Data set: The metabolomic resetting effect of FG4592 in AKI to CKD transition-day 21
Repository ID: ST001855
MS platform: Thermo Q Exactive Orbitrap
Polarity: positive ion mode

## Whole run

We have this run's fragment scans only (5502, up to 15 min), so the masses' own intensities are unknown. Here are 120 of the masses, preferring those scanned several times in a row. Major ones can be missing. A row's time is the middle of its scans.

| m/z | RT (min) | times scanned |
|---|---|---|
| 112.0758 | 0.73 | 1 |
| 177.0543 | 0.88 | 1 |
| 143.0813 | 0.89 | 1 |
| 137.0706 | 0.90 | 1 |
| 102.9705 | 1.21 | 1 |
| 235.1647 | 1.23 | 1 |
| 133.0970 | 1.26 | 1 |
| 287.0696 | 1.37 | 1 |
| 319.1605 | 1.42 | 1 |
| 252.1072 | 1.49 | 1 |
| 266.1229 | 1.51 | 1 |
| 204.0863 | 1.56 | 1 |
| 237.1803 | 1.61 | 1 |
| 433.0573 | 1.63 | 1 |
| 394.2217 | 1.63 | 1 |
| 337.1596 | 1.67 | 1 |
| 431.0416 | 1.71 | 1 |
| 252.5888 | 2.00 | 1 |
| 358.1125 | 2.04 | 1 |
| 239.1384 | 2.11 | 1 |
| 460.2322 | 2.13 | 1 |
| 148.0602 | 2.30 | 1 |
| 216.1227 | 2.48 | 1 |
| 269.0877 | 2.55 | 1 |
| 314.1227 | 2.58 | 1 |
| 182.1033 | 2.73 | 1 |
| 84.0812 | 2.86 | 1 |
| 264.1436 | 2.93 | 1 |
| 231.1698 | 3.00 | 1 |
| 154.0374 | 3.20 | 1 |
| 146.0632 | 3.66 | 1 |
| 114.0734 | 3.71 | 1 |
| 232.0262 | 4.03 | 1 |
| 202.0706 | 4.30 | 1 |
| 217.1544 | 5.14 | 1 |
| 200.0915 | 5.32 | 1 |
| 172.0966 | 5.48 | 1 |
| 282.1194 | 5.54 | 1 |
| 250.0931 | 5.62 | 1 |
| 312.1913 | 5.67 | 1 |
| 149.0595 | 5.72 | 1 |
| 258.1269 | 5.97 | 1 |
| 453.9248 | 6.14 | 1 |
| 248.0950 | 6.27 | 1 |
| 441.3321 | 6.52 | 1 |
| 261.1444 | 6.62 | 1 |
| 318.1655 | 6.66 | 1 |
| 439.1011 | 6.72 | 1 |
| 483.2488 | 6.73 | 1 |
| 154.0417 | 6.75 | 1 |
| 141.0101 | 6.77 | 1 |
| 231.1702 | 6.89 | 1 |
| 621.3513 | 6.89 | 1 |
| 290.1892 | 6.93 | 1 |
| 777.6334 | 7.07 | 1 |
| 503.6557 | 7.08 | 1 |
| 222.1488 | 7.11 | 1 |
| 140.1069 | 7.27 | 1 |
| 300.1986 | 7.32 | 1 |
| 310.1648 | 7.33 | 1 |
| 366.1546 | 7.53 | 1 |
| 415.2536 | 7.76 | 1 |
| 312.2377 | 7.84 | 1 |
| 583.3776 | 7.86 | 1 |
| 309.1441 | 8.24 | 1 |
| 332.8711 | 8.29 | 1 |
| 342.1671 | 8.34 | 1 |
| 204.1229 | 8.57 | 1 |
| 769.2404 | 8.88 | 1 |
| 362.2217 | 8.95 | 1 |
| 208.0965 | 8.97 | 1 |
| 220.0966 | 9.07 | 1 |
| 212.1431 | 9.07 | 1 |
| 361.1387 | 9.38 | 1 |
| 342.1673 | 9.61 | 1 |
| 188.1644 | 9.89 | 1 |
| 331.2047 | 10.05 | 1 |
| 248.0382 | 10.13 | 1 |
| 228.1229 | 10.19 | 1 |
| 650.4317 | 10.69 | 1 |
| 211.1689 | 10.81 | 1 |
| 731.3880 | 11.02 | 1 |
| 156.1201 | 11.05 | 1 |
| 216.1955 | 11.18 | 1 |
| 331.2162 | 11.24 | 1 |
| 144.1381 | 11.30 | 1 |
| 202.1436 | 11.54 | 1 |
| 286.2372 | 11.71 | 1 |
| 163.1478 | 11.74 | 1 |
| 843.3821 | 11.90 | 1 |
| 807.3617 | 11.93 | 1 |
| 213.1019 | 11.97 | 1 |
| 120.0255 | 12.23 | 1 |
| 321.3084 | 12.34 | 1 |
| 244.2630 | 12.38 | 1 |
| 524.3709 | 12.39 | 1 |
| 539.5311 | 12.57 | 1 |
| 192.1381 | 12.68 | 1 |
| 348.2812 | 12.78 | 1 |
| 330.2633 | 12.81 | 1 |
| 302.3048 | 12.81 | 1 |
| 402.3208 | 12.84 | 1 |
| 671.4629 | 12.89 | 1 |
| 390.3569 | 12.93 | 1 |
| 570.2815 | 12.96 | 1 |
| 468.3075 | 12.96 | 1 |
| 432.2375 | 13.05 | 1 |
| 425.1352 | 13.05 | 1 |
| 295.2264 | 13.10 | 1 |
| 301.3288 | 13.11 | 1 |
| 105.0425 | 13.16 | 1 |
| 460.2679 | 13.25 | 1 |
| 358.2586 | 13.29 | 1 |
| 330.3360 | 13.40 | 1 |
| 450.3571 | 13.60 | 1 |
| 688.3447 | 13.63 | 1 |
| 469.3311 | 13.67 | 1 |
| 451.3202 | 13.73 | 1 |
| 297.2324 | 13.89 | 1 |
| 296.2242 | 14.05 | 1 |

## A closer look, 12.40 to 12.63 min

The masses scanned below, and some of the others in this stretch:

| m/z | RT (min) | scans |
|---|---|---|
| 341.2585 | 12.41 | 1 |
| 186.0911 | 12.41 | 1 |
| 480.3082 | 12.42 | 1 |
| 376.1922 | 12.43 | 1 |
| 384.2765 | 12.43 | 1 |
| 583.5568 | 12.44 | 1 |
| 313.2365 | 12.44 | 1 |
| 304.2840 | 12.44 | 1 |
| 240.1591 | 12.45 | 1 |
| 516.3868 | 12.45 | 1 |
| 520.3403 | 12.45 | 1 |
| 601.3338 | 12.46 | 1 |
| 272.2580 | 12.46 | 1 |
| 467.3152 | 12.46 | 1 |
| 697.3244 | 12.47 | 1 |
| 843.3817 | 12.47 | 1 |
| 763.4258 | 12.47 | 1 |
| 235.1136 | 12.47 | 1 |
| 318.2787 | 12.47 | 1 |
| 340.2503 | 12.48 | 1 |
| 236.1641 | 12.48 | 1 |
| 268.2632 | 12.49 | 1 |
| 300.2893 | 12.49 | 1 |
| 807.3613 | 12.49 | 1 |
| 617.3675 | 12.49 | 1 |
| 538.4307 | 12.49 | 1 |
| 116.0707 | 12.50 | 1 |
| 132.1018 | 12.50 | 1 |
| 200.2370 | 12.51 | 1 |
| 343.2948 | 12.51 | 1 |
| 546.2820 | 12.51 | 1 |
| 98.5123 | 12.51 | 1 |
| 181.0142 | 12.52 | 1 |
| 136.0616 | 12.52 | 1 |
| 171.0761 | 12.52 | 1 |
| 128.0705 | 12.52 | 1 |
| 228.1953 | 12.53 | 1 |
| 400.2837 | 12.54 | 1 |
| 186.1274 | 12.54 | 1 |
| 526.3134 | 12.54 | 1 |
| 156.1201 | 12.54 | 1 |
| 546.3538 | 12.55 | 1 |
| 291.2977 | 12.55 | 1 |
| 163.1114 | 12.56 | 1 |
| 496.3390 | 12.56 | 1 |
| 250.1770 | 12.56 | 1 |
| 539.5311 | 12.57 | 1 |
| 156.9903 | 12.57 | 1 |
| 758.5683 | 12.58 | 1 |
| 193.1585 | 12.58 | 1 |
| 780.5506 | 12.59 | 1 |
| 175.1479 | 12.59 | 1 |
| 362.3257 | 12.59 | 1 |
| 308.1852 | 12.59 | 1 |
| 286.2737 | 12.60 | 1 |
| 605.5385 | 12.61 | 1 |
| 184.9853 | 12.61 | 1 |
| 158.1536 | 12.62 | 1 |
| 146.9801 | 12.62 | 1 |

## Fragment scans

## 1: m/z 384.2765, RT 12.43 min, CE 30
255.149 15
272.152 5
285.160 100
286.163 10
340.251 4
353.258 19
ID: No formula scored well. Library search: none.

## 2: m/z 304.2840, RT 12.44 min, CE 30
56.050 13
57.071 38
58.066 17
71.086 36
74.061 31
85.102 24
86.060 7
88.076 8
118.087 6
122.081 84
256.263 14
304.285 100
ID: Tentatively N,N-bis(2-hydroxyethyl)tridecan-1-amine oxide, CCCCCCCCCCCCC[N+]([O-])(CCO)CCO or a related isomer (C17H37NO3, [M+H]+).
Fragment ions:
56.050 C3H6N+
57.071 C4H9+
58.066 C3H8N+
71.086 C5H11+
74.061 C3H8NO+
85.102 C6H13+
86.060 C4H8NO+
88.076 C4H10NO+
118.087 C5H12NO2+ (loss of C12H26O)
122.081 C4H12NO3+ (loss of C13H26)
256.263 C16H34NO+ (loss of CH4O2)
304.285 C17H38NO3+ precursor

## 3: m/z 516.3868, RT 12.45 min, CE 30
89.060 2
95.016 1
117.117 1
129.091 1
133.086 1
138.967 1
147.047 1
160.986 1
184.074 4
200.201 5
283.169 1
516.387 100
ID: Tentative formulas, best first: C26H55NNaO7+ 0.57. Top candidate: [M+Na]+ of C26H55NO7. Assuming C26H55NNaO7+: assigned product ions: 200.201 C12H26NO+, 129.091 C7H13O2+. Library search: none.

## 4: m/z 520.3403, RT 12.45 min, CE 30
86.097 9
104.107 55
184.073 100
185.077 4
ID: Likely formula C26H50NO7P ([M+H]+, ion C26H51NO7P+).
Fragment ions:
86.097 C5H12N+
104.107 C5H14NO+
184.073 C5H15NO4P+

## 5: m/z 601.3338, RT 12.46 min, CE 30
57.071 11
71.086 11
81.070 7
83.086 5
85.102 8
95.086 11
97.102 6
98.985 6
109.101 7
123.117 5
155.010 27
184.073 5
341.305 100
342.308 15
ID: Probably LPI 18:0, C27H53O12P, as [M+H]+.
Fragment ions:
57.071 C4H9+
71.086 C5H11+
81.070 C6H9+
83.086 C6H11+
85.102 C6H13+
95.086 C7H11+
97.102 C7H13+
98.985 H4O4P+
109.101 C8H13+
123.117 C9H15+
155.010 C3H8O5P+
341.305 C21H41O3+

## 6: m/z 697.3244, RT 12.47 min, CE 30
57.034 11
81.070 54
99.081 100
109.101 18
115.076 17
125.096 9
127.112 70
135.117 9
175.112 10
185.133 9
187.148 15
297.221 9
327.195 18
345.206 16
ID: By mass alone: 135.117 C10H15+, 127.112 C8H15O+, 125.096 C8H13O+, 115.076 C6H11O2+, 109.101 C8H13+, 99.081 C6H11O+, 81.070 C6H9+. Tentative formulas, best first: C31H53O17+ 0.40; C35H53O12S+ 0.11. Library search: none.

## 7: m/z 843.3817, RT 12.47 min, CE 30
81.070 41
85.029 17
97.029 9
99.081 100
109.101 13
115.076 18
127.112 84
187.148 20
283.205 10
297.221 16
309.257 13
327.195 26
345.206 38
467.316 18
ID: By mass alone: 127.112 C8H15O+, 115.076 C6H11O2+, 109.101 C8H13+, 99.081 C6H11O+, 97.029 C5H5O2+, 85.029 C4H5O2+, 81.070 C6H9+. No formula scored well. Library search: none.

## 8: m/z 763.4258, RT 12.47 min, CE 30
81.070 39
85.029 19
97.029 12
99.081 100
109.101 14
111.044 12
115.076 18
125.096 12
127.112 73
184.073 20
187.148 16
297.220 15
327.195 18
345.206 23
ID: Best ion formula, uncertain: C41H63O13+.
Fragment ions:
81.070 C6H9+
85.029 C4H5O2+
97.029 C5H5O2+
99.081 C6H11O+
109.101 C8H13+
111.044 C6H7O2+
115.076 C6H11O2+
125.096 C8H13O+
127.112 C8H15O+
187.148 C14H19+
327.195 C21H27O3+
345.206 C21H29O4+

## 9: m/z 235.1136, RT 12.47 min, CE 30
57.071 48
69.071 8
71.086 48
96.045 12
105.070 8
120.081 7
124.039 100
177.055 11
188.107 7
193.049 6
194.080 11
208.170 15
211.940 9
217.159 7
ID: By mass alone: 105.070 C8H9+, 71.086 C5H11+, 69.071 C5H9+. No formula scored well. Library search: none.

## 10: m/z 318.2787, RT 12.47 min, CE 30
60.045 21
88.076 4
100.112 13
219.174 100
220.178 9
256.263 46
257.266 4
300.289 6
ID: Best ion formula, uncertain: C21H36NO+. This spectrum alone may not be enough to confirm it. The spectrum may be mixed.
Fragment ions:
60.045 C2H6NO+
88.076 C4H10NO+
100.112 C6H14N+
219.174 C15H23O+ (loss of C6H13N)
Ranked candidates for C21H36NO [M]+:
CC(=O)CCCCCCCCCC[N+](C)(C)Cc1ccccc1 (in silico) (16%)
other (84%)

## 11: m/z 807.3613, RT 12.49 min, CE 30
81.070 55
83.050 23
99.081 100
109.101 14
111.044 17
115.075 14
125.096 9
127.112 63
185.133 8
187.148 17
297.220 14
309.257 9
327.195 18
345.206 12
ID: By mass alone: 127.112 C8H15O+, 125.096 C8H13O+, 115.075 C6H11O2+, 111.044 C6H7O2+, 109.101 C8H13+, 99.081 C6H11O+, 83.050 C5H7O+, 81.070 C6H9+. No formula scored well. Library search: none.

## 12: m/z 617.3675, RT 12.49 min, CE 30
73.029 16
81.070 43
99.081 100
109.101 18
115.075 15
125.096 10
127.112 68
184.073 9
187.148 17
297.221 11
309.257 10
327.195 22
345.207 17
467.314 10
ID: Likely formula C35H52O9 ([M+H]+, ion C35H53O9+).
Fragment ions:
73.029 C3H5O2+
81.070 C6H9+
99.081 C6H11O+
109.101 C8H13+
115.075 C6H11O2+
125.096 C8H13O+
127.112 C8H15O+
187.148 C14H19+
297.221 C21H29O+
309.257 C23H33+
327.195 C21H27O3+
345.207 C21H29O4+

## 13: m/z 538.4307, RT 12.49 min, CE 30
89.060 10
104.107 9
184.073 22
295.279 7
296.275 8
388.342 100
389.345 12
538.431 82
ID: Best ion formula, uncertain: C28H60NO8+. This spectrum alone may not be enough to confirm it.
Fragment ions:
388.342 C22H46NO4+ (loss of C6H14O4)
538.431 C28H60NO8+ precursor

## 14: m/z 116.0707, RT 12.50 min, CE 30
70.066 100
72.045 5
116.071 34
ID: Likely Proline, O=C(O)C1CCCN1 (C5H9NO2, [M+H]+). Class: Carboxylic acids and derivatives.
Fragment ions:
70.066 C4H8N+ pyrrolinium (proline/pyrrolidine immonium)
72.045 C3H6NO+ (loss of C2H4O)
116.071 C5H10NO2+ precursor
Ranked candidates for C5H9NO2 [M+H]+:
Proline, O=C(O)C1CCCN1 (79%)
other (21%)

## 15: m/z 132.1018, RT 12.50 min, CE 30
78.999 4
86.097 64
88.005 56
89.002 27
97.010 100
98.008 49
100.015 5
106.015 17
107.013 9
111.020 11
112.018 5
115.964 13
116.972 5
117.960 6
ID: Ion formula C6H14NO2+; adduct and structure open. Some main peaks are unassigned, so the spectrum may be mixed. The spectrum may be mixed.

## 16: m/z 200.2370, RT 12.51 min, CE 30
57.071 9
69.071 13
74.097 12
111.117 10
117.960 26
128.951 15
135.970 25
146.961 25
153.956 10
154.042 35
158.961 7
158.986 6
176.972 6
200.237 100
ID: Best ion formula, uncertain: C13H30N+. Some main peaks are unassigned, so the spectrum may be mixed. The spectrum may be mixed.

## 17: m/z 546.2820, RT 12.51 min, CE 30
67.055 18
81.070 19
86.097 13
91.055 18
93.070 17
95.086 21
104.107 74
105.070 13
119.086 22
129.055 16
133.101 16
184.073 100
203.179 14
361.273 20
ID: A weak lead: LPS 20:4, C26H44NO9P, [M+H]+.
Fragment ions:
67.055 C5H7+
81.070 C6H9+
86.097 C5H12N+
91.055 C7H7+
93.070 C7H9+
95.086 C7H11+
104.107 C5H14NO+
105.070 C8H9+
119.086 C9H11+
129.055 C6H9O3+
133.101 C10H13+
184.073 C5H15NO4P+
203.179 C15H23+
361.273 C23H37O3+ (loss of C3H8NO6P)

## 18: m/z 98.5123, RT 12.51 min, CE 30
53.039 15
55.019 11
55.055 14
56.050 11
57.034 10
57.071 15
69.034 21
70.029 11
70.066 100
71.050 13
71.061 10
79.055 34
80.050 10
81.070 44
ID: No formula scored well. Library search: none.

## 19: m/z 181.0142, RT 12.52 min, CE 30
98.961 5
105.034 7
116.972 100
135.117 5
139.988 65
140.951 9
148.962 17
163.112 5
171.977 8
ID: Reads as inorganic or metal-containing ion.

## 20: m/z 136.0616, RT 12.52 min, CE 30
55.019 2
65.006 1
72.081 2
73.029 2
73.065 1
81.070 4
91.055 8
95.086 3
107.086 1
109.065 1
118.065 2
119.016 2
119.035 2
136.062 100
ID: Best ion formula, uncertain: C5H6N5+.

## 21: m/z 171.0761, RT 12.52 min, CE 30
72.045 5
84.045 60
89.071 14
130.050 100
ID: Ion formula C7H11N2O3+; adduct and structure open.
Fragment ions:
72.045 C3H6NO+ (loss of C4H5NO2)
84.045 C4H6NO+ (loss of C3H5NO2)
89.071 C3H9N2O+ (loss of C4H2O2)
130.050 C5H8NO3+ (loss of C2H3N)

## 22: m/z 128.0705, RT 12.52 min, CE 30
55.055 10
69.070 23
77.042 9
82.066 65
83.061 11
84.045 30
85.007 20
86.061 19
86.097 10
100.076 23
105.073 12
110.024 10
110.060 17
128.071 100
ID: Best ion formula, uncertain: C6H10NO2+.
Fragment ions:
55.055 C4H7+ (loss of C2H3NO2)
69.070 C5H9+ (loss of CHNO2)
82.066 C5H8N+ (loss of CH2O2)
84.045 C4H6NO+ (loss of C2H4O)
86.061 C4H8NO+ (loss of C2H2O)
100.076 C5H10NO+ (loss of CO)
110.060 C6H8NO+ (loss of H2O)
128.071 C6H10NO2+ precursor

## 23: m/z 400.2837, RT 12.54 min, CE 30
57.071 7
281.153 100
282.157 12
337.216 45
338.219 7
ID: Likely formula C25H34O3 ([M+NH4]+, ion C25H38NO3+). Some main peaks are unassigned, so the spectrum may be mixed.

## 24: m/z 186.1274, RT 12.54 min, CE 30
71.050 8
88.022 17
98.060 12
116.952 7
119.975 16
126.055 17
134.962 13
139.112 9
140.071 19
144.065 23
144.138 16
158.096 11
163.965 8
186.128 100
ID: Losses from the precursor: C2H4 to 158.096. By mass alone: 158.096 C11H12N+. No formula scored well. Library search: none.

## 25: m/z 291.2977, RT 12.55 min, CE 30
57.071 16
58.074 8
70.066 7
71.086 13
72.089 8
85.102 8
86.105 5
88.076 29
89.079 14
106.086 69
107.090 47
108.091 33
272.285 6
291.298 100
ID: By mass alone: 88.076 C4H10NO+, 85.102 C6H13+, 71.086 C5H11+, 70.066 C4H8N+, 57.071 C4H9+. No formula scored well. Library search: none.

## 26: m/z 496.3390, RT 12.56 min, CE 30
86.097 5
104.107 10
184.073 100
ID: Fragments are those of a lysophosphatidylcholine. Mass fits LPC 16:0, C24H50NO7P, as [M+H]+.
Fragment ions:
86.097 C5H12N+
104.107 C5H14NO+
184.073 C5H15NO4P+

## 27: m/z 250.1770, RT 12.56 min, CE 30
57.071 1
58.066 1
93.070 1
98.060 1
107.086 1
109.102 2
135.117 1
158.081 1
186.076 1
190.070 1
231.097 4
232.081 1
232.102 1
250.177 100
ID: Ion formula C13H25NNaO2+; adduct and structure open. Another ion of the same compound would help confirm this.

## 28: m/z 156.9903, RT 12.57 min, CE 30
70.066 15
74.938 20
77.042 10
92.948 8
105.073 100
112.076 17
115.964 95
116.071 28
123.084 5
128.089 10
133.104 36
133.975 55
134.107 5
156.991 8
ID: No formula scored well. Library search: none.

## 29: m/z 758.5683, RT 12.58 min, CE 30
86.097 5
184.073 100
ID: Lipid: PC 34:2 (C42H80NO8P, [M+H]+).
Fragment ions:
86.097 C5H12N+
184.073 C5H15NO4P+

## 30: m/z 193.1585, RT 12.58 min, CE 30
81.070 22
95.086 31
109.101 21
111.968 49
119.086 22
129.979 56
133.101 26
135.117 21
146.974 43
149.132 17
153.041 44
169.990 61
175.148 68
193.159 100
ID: Losses from the precursor: H2O to 175.148. By mass alone: 149.132 C11H17+, 135.117 C10H15+, 133.101 C10H13+, 119.086 C9H11+, 109.101 C8H13+, 95.086 C7H11+, 81.070 C6H9+. No formula scored well. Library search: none. The spectrum may be mixed.

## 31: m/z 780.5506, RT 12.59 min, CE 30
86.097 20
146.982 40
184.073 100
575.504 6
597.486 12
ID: Ion formula C42H80NNaO8P+; adduct and structure open. Another ion of the same compound would help confirm this.
Fragment ions:
86.097 C5H12N+
146.982 C2H5NaO4P+

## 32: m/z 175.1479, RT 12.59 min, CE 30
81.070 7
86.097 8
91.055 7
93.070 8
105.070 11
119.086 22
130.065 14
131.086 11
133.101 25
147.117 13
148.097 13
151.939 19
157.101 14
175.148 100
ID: Losses from the precursor: C2H4 to 147.117, C3H6 to 133.101, C4H8 to 119.086. By mass alone: 147.117 C11H15+, 133.101 C10H13+, 131.086 C10H11+, 119.086 C9H11+, 105.070 C8H9+, 93.070 C7H9+, 91.055 C7H7+, 81.070 C6H9+. No formula scored well. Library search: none.

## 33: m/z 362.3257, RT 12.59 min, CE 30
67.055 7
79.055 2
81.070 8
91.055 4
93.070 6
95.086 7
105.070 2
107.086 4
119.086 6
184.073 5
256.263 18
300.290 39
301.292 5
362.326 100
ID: Best ion formula, uncertain: C20H44NO4+. Another ion of the same compound would help confirm this.
Fragment ions:
67.055 C5H7+
79.055 C6H7+
81.070 C6H9+
91.055 C7H7+
93.070 C7H9+
95.086 C7H11+
105.070 C8H9+
107.086 C8H11+
119.086 C9H11+
256.263 C16H34NO+ (loss of C4H10O3)
300.290 C18H38NO2+ (loss of C2H6O2)
362.326 C20H44NO4+ precursor

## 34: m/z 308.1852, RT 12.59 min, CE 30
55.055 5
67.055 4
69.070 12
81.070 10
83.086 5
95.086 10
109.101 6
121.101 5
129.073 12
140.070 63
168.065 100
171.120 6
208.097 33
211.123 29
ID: Best ion formula, uncertain: C17H26NO4+.
Fragment ions:
55.055 C4H7+
67.055 C5H7+
69.070 C5H9+
81.070 C6H9+
83.086 C6H11+
95.086 C7H11+
109.101 C8H13+ (loss of C9H13NO4)
121.101 C9H13+ (loss of C8H13NO4)
140.070 C7H10NO2+ (loss of C10H16O2)
168.065 C8H10NO3+ (loss of C9H16O)
208.097 C11H14NO3+ (loss of C6H12O)

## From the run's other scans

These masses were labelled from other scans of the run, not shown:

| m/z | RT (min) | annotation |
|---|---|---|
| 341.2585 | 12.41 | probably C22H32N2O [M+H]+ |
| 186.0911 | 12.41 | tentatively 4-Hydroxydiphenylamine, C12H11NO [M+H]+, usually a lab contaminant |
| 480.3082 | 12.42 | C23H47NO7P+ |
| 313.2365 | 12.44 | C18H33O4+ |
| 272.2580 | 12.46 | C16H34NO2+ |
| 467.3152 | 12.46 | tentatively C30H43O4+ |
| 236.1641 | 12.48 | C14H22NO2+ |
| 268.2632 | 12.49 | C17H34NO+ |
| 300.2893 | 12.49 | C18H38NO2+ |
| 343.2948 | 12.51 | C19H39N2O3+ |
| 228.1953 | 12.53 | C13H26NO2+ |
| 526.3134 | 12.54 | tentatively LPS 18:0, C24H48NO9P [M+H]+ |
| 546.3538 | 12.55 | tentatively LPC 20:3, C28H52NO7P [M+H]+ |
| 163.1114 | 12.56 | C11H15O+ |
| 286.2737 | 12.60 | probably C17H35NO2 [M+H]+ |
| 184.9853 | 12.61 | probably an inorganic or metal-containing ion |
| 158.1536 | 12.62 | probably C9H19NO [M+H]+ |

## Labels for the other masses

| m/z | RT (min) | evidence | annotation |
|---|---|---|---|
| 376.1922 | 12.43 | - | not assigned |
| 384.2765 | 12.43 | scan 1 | not assigned |
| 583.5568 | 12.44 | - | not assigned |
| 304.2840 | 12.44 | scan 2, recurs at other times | tentatively N,N-bis(2-hydroxyethyl)tridecan-1-amine oxide or an isomer, C17H37NO3 [M+H]+, usually a lab contaminant (perhaps background, or a peak's tail) |
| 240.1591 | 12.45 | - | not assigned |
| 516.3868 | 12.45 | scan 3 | not assigned |
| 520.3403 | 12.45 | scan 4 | probably C26H50NO7P [M+H]+ |
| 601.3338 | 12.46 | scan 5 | likely LPI 18:0, C27H53O12P [M+H]+ |
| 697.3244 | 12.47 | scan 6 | not assigned |
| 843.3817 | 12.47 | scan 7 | not assigned |
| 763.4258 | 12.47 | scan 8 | tentatively C41H63O13+ |
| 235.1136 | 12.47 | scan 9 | not assigned |
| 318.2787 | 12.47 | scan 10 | tentatively C21H36NO+ (the spectrum may be mixed) |
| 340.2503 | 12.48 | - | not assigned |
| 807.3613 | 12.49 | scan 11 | not assigned |
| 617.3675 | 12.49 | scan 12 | probably C35H52O9 [M+H]+ |
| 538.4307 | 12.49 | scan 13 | tentatively C28H60NO8+ |
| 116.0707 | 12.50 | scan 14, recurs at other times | likely Proline, C5H9NO2 [M+H]+ (perhaps background, or a peak's tail) |
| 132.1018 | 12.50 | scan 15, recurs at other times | probably C6H14NO2+ (the spectrum may be mixed) (perhaps background, or a peak's tail) |
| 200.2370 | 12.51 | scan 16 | tentatively C13H30N+ (the spectrum may be mixed) |
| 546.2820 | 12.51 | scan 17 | tentatively LPS 20:4, C26H44NO9P [M+H]+ |
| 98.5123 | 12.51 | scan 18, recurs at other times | not assigned (perhaps background, or a peak's tail) |
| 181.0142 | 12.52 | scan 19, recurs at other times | probably an inorganic or metal-containing ion (perhaps background, or a peak's tail) |
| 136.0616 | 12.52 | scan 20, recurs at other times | tentatively C5H6N5+ (perhaps background, or a peak's tail) |
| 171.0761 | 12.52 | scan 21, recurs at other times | C7H11N2O3+ (perhaps background, or a peak's tail) |
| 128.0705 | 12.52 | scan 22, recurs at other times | tentatively C6H10NO2+ (perhaps background, or a peak's tail) |
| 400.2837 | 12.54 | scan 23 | probably C25H34O3 [M+NH4]+ (the spectrum may be mixed) |
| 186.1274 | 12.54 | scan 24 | not assigned |
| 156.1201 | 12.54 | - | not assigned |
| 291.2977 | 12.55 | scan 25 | not assigned |
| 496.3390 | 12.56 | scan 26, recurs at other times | LPC 16:0, C24H50NO7P [M+H]+ (perhaps background, or a peak's tail) |
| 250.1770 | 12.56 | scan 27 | probably C13H25NNaO2+ |
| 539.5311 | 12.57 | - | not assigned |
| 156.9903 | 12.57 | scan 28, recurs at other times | not assigned (perhaps background, or a peak's tail) |
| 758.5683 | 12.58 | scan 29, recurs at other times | PC 34:2, C42H80NO8P [M+H]+ (perhaps background, or a peak's tail) |
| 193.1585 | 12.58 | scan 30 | not assigned |
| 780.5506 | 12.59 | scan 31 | probably C42H80NNaO8P+ |
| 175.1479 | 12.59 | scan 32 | not assigned |
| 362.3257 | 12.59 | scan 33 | tentatively C20H44NO4+ |
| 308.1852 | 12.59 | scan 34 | tentatively C17H26NO4+ |
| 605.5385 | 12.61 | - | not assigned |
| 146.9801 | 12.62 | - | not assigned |